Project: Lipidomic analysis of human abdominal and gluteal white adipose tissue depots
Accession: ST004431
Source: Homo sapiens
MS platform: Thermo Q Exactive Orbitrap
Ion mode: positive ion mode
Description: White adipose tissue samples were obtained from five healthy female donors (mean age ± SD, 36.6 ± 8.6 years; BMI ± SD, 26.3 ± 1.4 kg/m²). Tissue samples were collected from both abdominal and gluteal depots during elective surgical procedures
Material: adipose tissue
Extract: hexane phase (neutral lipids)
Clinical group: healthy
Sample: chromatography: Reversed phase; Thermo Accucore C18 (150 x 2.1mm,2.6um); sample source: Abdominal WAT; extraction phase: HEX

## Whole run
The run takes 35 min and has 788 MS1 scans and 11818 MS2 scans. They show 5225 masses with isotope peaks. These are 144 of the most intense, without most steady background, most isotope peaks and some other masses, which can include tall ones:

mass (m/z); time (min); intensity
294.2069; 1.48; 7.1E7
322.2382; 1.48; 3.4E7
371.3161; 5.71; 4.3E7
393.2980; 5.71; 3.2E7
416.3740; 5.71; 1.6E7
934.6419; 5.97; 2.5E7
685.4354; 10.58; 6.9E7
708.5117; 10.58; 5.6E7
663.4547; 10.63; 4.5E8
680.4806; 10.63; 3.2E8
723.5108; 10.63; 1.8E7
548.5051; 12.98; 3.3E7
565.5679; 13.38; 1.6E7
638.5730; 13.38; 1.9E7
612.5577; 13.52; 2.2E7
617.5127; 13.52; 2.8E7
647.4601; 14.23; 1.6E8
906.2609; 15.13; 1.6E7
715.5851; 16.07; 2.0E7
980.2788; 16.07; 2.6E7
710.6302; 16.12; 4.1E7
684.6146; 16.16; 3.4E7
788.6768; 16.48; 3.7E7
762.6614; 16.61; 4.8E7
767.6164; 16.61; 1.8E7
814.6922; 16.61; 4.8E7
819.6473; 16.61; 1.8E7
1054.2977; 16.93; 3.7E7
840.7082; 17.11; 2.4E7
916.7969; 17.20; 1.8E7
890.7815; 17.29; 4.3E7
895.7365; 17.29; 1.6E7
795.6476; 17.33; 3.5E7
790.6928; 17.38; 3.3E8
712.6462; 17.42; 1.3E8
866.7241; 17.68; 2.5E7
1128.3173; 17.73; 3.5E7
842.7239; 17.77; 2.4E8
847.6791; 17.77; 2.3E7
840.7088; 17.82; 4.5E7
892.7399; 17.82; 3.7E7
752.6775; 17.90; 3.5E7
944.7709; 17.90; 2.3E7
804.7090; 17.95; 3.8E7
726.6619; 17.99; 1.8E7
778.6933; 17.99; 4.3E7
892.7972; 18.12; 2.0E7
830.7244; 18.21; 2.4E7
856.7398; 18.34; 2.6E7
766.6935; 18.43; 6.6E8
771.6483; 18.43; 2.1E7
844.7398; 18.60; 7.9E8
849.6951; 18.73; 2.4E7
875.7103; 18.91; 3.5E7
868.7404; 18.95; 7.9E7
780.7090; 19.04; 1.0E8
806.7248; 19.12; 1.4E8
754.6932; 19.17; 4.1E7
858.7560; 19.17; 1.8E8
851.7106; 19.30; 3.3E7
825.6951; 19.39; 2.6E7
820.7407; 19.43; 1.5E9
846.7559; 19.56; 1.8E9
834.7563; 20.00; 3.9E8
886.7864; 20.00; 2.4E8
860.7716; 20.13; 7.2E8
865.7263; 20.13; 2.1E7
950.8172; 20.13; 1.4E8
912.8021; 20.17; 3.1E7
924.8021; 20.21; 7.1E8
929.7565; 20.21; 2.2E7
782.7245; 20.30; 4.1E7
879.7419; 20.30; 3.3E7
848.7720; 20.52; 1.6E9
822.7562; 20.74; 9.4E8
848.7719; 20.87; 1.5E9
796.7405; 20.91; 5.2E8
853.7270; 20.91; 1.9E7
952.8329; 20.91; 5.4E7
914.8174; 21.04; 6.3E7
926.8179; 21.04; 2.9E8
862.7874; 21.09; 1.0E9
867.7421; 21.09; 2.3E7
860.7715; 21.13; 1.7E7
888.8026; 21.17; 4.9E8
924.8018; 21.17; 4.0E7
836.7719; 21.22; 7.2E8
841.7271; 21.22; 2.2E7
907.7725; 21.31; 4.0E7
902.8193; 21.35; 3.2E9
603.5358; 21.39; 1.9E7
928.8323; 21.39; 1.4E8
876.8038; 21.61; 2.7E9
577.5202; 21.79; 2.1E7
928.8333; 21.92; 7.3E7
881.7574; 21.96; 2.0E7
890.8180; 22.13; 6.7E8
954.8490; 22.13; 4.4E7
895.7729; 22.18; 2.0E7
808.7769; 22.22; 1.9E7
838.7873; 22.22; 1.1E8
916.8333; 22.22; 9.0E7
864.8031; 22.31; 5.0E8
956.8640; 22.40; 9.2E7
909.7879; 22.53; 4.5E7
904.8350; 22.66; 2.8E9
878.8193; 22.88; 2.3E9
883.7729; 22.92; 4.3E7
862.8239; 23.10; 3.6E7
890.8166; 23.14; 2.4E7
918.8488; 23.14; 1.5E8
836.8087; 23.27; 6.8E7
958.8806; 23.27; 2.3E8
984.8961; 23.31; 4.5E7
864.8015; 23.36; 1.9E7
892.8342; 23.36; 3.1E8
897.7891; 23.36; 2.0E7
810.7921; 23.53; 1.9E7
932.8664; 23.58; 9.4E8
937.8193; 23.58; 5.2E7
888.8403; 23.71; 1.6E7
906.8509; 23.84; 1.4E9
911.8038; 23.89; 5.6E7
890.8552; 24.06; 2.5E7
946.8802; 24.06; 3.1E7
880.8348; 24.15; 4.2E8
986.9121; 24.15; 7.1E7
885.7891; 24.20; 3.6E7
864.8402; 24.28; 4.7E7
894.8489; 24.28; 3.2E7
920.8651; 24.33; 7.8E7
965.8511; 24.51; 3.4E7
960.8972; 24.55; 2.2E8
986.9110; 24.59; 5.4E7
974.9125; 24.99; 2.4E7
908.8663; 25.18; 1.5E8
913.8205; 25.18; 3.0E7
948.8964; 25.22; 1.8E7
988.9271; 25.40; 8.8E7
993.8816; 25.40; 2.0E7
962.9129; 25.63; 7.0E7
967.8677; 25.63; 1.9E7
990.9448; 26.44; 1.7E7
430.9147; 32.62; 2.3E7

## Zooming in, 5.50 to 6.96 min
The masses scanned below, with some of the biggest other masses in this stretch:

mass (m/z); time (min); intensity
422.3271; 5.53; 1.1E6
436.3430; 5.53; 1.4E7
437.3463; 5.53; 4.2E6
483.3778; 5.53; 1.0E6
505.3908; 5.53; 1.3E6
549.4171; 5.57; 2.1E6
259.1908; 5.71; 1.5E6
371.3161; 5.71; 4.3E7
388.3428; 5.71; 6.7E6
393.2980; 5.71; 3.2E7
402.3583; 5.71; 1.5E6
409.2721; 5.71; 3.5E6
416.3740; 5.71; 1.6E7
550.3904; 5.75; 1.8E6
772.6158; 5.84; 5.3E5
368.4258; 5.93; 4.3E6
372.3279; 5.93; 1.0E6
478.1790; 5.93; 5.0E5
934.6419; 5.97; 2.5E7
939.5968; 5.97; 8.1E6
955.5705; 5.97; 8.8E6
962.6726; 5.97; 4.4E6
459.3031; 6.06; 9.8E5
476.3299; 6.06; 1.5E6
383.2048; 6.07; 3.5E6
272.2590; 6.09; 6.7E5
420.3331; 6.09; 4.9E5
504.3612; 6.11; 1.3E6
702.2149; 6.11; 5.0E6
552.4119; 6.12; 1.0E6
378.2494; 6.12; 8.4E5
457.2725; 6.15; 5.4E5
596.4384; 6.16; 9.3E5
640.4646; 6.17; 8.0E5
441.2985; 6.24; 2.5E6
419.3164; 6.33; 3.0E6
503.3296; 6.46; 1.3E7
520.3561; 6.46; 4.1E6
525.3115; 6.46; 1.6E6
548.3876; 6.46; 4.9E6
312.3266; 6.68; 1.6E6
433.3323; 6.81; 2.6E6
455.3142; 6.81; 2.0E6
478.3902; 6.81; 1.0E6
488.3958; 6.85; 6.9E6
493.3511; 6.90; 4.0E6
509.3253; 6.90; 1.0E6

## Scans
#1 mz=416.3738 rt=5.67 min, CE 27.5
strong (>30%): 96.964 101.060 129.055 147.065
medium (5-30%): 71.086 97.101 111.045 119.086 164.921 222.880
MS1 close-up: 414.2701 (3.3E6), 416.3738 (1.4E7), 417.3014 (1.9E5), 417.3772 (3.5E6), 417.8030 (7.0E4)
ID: C24H50NO4+; most likely C24H46O4 as [M+NH4]+. No structure assigned. Class: Fatty Acyls.
Ranked candidates for C24H46O4 [M+NH4]+: 1-O-pentadecyl 6-O-propan-2-yl hexanedioate, CCCCCCCCCCCCCCCOC(=O)CCCCC(=O)OC(C)C (0.16) | bis(2-ethylheptyl) hexanedioate, CCCCCC(CC)COC(=O)CCCCC(=O)OCC(CC)CCCCC (in silico) (0.03) | something else (0.81)
Peaks: 71.086: C5H11+ | 97.101: C7H13+ | 101.060: C5H9O2+ | 111.045: C6H7O2+ | 119.086: C9H11+ | 129.055: C6H9O3+ | 147.065: C6H11O4+

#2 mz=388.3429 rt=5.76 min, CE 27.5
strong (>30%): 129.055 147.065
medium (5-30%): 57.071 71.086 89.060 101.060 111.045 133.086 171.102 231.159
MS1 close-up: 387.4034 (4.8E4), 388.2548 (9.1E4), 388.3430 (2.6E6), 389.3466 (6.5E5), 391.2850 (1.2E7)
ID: The ion is C22H46NO4+. Class: Fatty Acyls.
Peaks: 57.071: C4H9+ | 71.086: C5H11+ | 101.060: C5H9O2+ | 111.045: C6H7O2+ | 129.055: C6H9O3+ | 147.065: C6H11O4+ | 171.102: C9H15O3+ | 231.159: C12H23O4+

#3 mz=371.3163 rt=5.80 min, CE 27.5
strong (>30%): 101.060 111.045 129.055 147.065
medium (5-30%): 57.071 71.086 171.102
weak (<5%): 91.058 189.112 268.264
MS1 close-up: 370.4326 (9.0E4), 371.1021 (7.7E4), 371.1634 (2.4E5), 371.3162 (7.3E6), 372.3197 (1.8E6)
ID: Elutes with scan 2, and the two masses fit one molecule, C22H42O4, as [M+NH4]+ there and [M+H]+ here. C22H42O4, seen as [M+H]+. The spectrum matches Di(2-ethylhexyl) adipate, CCCCC(CC)COC(=O)CCCCC(=O)OCC(CC)CCCC (MSI level 2). Compound class: Lipids and lipid-like molecules > Fatty Acyls.
Peaks: 57.071: C4H9+ | 71.086: C5H11+ | 101.060: C5H9O2+ | 111.045: C6H7O2+ | 129.055: C6H9O3+ | 147.065: C6H11O4+

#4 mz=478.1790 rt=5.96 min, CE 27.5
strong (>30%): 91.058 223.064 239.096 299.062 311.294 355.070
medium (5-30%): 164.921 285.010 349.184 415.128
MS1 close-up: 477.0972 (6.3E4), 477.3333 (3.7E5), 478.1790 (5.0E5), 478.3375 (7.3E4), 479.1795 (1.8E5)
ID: Reads as siloxane background ion.

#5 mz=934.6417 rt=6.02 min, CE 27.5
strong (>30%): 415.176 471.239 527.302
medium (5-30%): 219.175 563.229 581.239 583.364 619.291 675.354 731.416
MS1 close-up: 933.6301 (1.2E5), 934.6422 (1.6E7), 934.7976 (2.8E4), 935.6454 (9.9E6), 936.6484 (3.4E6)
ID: Tentatively CC(C)(C)c1cc(CCC(=O)OCC(CO)(COC(=O)CCc2cc(C(C)(C)C)c(O)c(C(C)(C)C)c2)COC(=O)CCc2cc(C(C)(C)C)c(O)c(C(C)(C)C)c2)cc(C(C)(C)C)c1O (C56H84O10, [M+NH4]+).
Ranked candidates for C56H84O10 [M+NH4]+: CC(C)(C)c1cc(CCC(=O)OCC(CO)(COC(=O)CCc2cc(C(C)(C)C)c(O)c(C(C)(C)C)c2)COC(=O)CCc2cc(C(C)(C)C)c(O)c(C(C)(C)C)c2)cc(C(C)(C)C)c1O (0.70) | something else (0.30)
Peaks: 219.175: C15H23O+ | 415.176: C23H27O7+ | 471.239: C27H35O7+ | 527.302: C31H43O7+ | 581.239: C32H37O10+ | 583.364: C35H51O7+

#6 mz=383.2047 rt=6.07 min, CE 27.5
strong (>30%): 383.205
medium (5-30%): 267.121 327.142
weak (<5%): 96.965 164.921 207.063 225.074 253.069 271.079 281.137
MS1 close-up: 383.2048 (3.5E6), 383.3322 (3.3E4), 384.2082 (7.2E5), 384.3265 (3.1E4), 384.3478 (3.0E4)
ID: Likely Tributyl citrate, CCCCOC(=O)CC(O)(CC(=O)OCCCC)C(=O)OCCCC (C18H32O7, [M+Na]+). Class: Carboxylic acids and derivatives.
Ranked candidates for C18H32O7 [M+Na]+: Tributyl citrate, CCCCOC(=O)CC(O)(CC(=O)OCCCC)C(=O)OCCCC (0.89) | tris(2-methylpropyl) 2-hydroxypropane-1,2,3-tricarboxylate, CC(C)COC(=O)CC(O)(CC(=O)OCC(C)C)C(=O)OCC(C)C (0.06) | something else (0.05)
Peaks: 207.063: C9H12NaO4+ | 225.074: C9H14NaO5+ | 253.069: C10H14NaO6+ | 267.121: C12H20NaO5+ | 281.137: C13H22NaO5+ | 327.142: C14H24NaO7+ (loss of C4H8) | 383.205: precursor

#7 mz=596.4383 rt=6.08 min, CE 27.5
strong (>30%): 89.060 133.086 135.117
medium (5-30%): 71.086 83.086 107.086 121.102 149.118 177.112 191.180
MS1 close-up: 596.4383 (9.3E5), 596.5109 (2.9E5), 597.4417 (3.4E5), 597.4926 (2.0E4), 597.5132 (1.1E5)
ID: Best ion formula, uncertain: C30H62NO10+.
Peaks: 71.086: C5H11+ | 83.086: C6H11+ | 89.060: C4H9O2+ | 107.086: C8H11+ | 133.086: C6H13O3+ | 177.112: C8H17O4+ | 191.180: C14H23+

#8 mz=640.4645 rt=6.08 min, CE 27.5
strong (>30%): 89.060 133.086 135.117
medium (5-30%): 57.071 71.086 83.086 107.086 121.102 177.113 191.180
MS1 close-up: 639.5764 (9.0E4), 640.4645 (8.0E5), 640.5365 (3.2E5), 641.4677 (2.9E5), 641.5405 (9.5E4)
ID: Best ion formula, uncertain: C32H66NO11+. This spectrum alone may not be enough to confirm it.
Peaks: 57.071: C4H9+ | 71.086: C5H11+ | 83.086: C6H11+ | 89.060: C4H9O2+ | 107.086: C8H11+ | 133.086: C6H13O3+ | 177.113: C8H17O4+ | 191.180: C14H23+

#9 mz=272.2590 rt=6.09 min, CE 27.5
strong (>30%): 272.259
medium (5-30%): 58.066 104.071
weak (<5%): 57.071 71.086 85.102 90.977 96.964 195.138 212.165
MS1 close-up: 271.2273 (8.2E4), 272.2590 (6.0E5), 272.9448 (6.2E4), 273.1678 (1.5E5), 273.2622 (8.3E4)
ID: [M+H]+ of C16H33NO2; a weak lead is 2-(Dodecyldimethylammonio)acetate, CCCCCCCCCCCC[N+](C)(C)CC(=O)[O-] or something close to it. Class: Carboxylic acids and derivatives.
Peaks: 57.071: C4H9+ | 58.066: C3H8N+ | 71.086: C5H11+ | 85.102: C6H13+ | 104.071: C4H10NO2+ | 272.259: precursor

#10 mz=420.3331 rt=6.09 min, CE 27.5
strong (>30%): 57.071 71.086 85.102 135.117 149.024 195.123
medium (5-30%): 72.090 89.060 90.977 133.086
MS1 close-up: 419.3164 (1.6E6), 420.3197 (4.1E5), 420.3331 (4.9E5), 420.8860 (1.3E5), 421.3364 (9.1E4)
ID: Best ion formula, uncertain: C22H46NO6+. The spectrum may be mixed.
Peaks: 57.071: C4H9+ | 71.086: C5H11+ | 85.102: C6H13+ | 195.123: C8H19O5+

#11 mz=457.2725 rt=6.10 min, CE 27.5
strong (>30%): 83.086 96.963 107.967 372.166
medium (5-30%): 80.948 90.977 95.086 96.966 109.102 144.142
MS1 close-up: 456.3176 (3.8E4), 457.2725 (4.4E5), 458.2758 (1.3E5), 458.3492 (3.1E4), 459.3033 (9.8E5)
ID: By mass alone: 109.102 C8H13+, 95.086 C7H11+, 83.086 C6H11+. No formula scored well. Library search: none.

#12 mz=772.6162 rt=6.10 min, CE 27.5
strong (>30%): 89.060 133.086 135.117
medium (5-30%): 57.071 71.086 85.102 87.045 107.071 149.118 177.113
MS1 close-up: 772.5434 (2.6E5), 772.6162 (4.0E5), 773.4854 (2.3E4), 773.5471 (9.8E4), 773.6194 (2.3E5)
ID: [M+NH4]+ of C40H82O12; a weak lead is CCCCCCCCCCCCCCCCCCOCCOCCOCCOCCOCCOCCOCCOCCOCCOCCOCCO or something close to it.
Ranked candidates for C40H82O12 [M+NH4]+: CCCCCCCCCCCCCCCCCCOCCOCCOCCOCCOCCOCCOCCOCCOCCOCCOCCO (0.41) | CCCCCCCCCCCCCCOCC(C)OCC(C)OCC(C)OCC(C)OCCOCCOCCOCCOCCOCCOCCO (in silico) (0.04) | something else (0.55)
Peaks: 57.071: C4H9+ | 71.086: C5H11+ | 85.102: C6H13+ | 87.045: C4H7O2+ | 89.060: C4H9O2+ | 107.071: C4H11O3+ | 133.086: C6H13O3+ | 177.113: C8H17O4+

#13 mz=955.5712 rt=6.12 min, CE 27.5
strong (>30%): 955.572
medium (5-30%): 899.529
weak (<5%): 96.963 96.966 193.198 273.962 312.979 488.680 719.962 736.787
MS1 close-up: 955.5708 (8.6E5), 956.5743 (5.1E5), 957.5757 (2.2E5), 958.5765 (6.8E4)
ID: Elutes with scan 5, and the two masses fit one molecule, C56H84O10, as [M+NH4]+ there and [M+K]+ here. That would make the ion C56H84KO10+.

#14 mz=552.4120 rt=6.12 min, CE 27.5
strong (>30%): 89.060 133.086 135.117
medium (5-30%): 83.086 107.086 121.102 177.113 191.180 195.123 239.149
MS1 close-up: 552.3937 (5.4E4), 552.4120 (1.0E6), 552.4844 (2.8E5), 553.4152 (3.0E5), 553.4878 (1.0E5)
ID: Best ion formula, uncertain: C28H58NO9+.
Peaks: 83.086: C6H11+ | 89.060: C4H9O2+ | 107.086: C8H11+ | 133.086: C6H13O3+ | 177.113: C8H17O4+ | 191.180: C14H23+ | 195.123: C8H19O5+ | 239.149: C10H23O6+

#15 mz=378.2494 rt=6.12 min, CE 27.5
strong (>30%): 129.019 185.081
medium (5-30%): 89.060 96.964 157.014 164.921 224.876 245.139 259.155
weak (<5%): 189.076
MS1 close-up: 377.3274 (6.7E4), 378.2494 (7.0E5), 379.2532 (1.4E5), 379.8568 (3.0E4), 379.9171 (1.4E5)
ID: Likely Tributyl citrate, CCCCOC(=O)CC(O)(CC(=O)OCCCC)C(=O)OCCCC (C18H32O7, [M+NH4]+). Class: Carboxylic acids and derivatives.
Ranked candidates for C18H32O7 [M+NH4]+: Tributyl citrate, CCCCOC(=O)CC(O)(CC(=O)OCCCC)C(=O)OCCCC (0.72) | tris(2-methylpropyl) 2-hydroxypropane-1,2,3-tricarboxylate, CC(C)COC(=O)CC(O)(CC(=O)OCC(C)C)C(=O)OCC(C)C (0.05) | dibutyl 2-(1-butylperoxyethenyl)-2-hydroxybutanedioate, C=C(OOCCCC)C(O)(CC(=O)OCCCC)C(=O)OCCCC (0.03) | something else (0.20)
Peaks: 89.060: C4H9O2+ | 129.019: C5H5O4+ | 157.014: C6H5O5+ | 185.081: C9H13O4+ | 189.076: C8H13O5+ | 245.139: C12H21O5+ | 259.155: C13H23O5+

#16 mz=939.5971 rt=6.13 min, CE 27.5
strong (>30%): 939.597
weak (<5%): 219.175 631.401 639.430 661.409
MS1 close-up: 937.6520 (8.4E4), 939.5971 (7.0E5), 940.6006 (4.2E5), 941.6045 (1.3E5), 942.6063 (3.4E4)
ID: Appears at about the same time as scan 5, and the two masses fit one molecule, C56H84O10, as [M+NH4]+ there and [M+Na]+ here. Tentatively CC(C)(C)c1cc(CCC(=O)OCC(CO)(COC(=O)CCc2cc(C(C)(C)C)c(O)c(C(C)(C)C)c2)COC(=O)CCc2cc(C(C)(C)C)c(O)c(C(C)(C)C)c2)cc(C(C)(C)C)c1O (C56H84O10, [M+Na]+). This scan alone may not settle the call.
Ranked candidates for C56H84O10 [M+Na]+: CC(C)(C)c1cc(CCC(=O)OCC(CO)(COC(=O)CCc2cc(C(C)(C)C)c(O)c(C(C)(C)C)c2)COC(=O)CCc2cc(C(C)(C)C)c(O)c(C(C)(C)C)c2)cc(C(C)(C)C)c1O (0.56) | something else (0.44)
Peaks: 219.175: C15H23O+ | 639.430: C39H59O7+ | 661.409: C39H58NaO7+ | 939.597: precursor

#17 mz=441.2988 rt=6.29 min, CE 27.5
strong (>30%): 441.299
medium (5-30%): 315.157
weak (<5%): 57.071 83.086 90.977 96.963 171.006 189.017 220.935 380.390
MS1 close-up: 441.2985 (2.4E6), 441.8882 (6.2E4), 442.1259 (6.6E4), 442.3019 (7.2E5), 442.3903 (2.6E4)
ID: Likely Diisononyl phthalate, CC(C)CCCCCCOC(=O)c1ccccc1C(=O)OCCCCCCC(C)C or a close isomer (C26H42O4, [M+Na]+). Class: Benzene and substituted derivatives.
Peaks: 57.071: C4H9+ | 83.086: C6H11+ | 189.017: C8H6NaO4+ | 315.157: C17H24NaO4+ | 441.299: precursor

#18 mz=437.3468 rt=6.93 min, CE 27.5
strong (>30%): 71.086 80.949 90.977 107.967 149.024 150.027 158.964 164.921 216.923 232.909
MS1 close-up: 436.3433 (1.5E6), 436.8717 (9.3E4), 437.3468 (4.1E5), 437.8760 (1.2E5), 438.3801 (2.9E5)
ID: The ion is C26H46NO4+. What was isolated is the M+1 isotope of that ion.

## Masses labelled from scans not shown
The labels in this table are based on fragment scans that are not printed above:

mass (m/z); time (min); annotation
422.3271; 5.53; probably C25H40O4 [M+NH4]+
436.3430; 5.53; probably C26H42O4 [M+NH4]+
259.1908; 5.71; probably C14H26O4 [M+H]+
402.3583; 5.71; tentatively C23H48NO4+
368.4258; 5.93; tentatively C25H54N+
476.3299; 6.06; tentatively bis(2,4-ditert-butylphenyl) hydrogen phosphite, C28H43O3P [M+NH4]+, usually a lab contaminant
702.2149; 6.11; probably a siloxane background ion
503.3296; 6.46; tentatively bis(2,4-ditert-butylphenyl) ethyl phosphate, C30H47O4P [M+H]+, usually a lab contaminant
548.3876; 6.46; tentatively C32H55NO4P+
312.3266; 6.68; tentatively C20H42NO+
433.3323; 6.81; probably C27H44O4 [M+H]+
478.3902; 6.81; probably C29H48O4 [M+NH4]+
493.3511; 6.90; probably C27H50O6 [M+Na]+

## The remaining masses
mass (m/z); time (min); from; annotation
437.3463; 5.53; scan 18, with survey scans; probably an isotope peak of 436.3430
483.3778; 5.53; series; likely a PEG-type polymer or detergent, one of a series 44.026 Da apart in neutral mass
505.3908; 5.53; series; likely a PEG-type polymer or detergent, one of a series 44.026 Da apart in neutral mass
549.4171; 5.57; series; likely a PEG-type polymer or detergent, one of a series 44.026 Da apart in neutral mass
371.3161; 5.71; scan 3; putatively Di(2-ethylhexyl) adipate, C22H42O4 [M+H]+, usually a lab contaminant
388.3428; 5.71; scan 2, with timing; probably [M+NH4]+ of the molecule that gives 371.3161 (putatively Di(2-ethylhexyl) adipate), usually a lab contaminant
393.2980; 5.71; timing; probably [M+Na]+ of the molecule that gives 371.3161 (putatively Di(2-ethylhexyl) adipate), usually a lab contaminant
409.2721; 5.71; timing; probably [M+K]+ of the molecule that gives 371.3161 (putatively Di(2-ethylhexyl) adipate), usually a lab contaminant
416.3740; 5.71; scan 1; probably C24H46O4 [M+NH4]+
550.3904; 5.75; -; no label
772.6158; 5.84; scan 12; tentatively CCCCCCCCCCCCCCCCCCOCCOCCOCCOCCOCCOCCOCCOCCOCCOCCOCCO or an isomer, C40H82O12 [M+NH4]+, usually a lab contaminant
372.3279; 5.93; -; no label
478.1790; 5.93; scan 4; probably a siloxane background ion
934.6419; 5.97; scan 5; tentatively CC(C)(C)c1cc(CCC(=O)OCC(CO)(COC(=O)CCc2cc(C(C)(C)C)c(O)c(C(C)(C)C)c2)COC(=O)CCc2cc(C(C)(C)C)c(O)c(C(C)(C)C)c2)cc(C(C)(C)C)c1O, C56H84O10 [M+NH4]+, usually a lab contaminant
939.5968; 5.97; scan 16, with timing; probably [M+Na]+ of the molecule that gives 934.6419 (C56H84O10), usually a lab contaminant
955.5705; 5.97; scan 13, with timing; probably [M+K]+ of the molecule that gives 934.6419 (C56H84O10), usually a lab contaminant
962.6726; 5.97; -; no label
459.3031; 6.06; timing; probably [M+H]+ of the molecule that gives 476.3299 (C28H43O3P), usually a lab contaminant
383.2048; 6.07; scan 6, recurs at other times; likely Tributyl citrate, C18H32O7 [M+Na]+, usually a lab contaminant (perhaps background, or a peak's tail)
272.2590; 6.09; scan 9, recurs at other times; tentatively 2-(Dodecyldimethylammonio)acetate or an isomer, C16H33NO2 [M+H]+, usually a lab contaminant (perhaps background, or a peak's tail)
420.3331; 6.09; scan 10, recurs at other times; tentatively C22H46NO6+ (the spectrum may be mixed) (perhaps background, or a peak's tail)
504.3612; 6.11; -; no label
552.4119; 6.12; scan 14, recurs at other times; tentatively C28H58NO9+ (perhaps background, or a peak's tail)
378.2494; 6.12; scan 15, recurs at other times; likely Tributyl citrate, C18H32O7 [M+NH4]+, usually a lab contaminant (perhaps background, or a peak's tail)
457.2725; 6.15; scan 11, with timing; probably [M+K]+ of the molecule that gives 441.2985 (likely Diisononyl phthalate or an isomer), usually a lab contaminant
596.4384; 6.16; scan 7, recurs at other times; tentatively C30H62NO10+ (perhaps background, or a peak's tail)
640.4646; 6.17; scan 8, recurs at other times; tentatively C32H66NO11+ (perhaps background, or a peak's tail)
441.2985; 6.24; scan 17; likely Diisononyl phthalate or an isomer, C26H42O4 [M+Na]+, usually a lab contaminant
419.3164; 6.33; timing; probably [M+H]+ of the molecule that gives 441.2985 (likely Diisononyl phthalate or an isomer), usually a lab contaminant
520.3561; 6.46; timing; probably [M+NH4]+ of the molecule that gives 503.3296 (tentatively bis(2,4-ditert-butylphenyl) ethyl phosphate), usually a lab contaminant
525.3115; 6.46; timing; probably [M+Na]+ of the molecule that gives 503.3296 (tentatively bis(2,4-ditert-butylphenyl) ethyl phosphate), usually a lab contaminant
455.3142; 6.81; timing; probably [M+Na]+ of the molecule that gives 433.3323 (C27H44O4)
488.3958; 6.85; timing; probably [M+NH4]+ of the molecule that gives 493.3511 (C27H50O6)
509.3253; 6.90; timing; probably [M+K]+ of the molecule that gives 493.3511 (C27H50O6)

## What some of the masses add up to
- At 5.71 min, 4 masses probably come from one molecule, putatively Di(2-ethylhexyl) adipate (C22H42O4), usually a lab contaminant: 371.3161 [M+H]+, 393.2980 [M+Na]+, 388.3428 [M+NH4]+ and 409.2721 [M+K]+.
- At 5.97 min, 3 masses probably come from one molecule, tentatively CC(C)(C)c1cc(CCC(=O)OCC(CO)(COC(=O)CCc2cc(C(C)(C)C)c(O)c(C(C)(C)C)c2)COC(=O)CCc2cc(C(C)(C)C)c(O)c(C(C)(C)C)c2)cc(C(C)(C)C)c1O (C56H84O10), usually a lab contaminant: 934.6419 [M+NH4]+, 939.5968 [M+Na]+ and 955.5705 [M+K]+.
- At 6.06 min, 2 masses probably come from one molecule, tentatively bis(2,4-ditert-butylphenyl) hydrogen phosphite (C28H43O3P), usually a lab contaminant: 476.3299 [M+NH4]+ and 459.3031 [M+H]+.
- At 6.24 min, 3 masses probably come from one molecule, likely Diisononyl phthalate or an isomer (C26H42O4), usually a lab contaminant: 441.2985 [M+Na]+, 419.3164 [M+H]+ and 457.2725 [M+K]+.
- At 6.46 min, 3 masses probably come from one molecule, tentatively bis(2,4-ditert-butylphenyl) ethyl phosphate (C30H47O4P), usually a lab contaminant: 503.3296 [M+H]+, 525.3115 [M+Na]+ and 520.3561 [M+NH4]+.
- At 6.81 min, 2 masses probably come from one molecule, C27H44O4: 433.3323 [M+H]+ and 455.3142 [M+Na]+.
- At 6.90 min, 3 masses probably come from one molecule, C27H50O6: 493.3511 [M+Na]+, 488.3958 [M+NH4]+ and 509.3253 [M+K]+.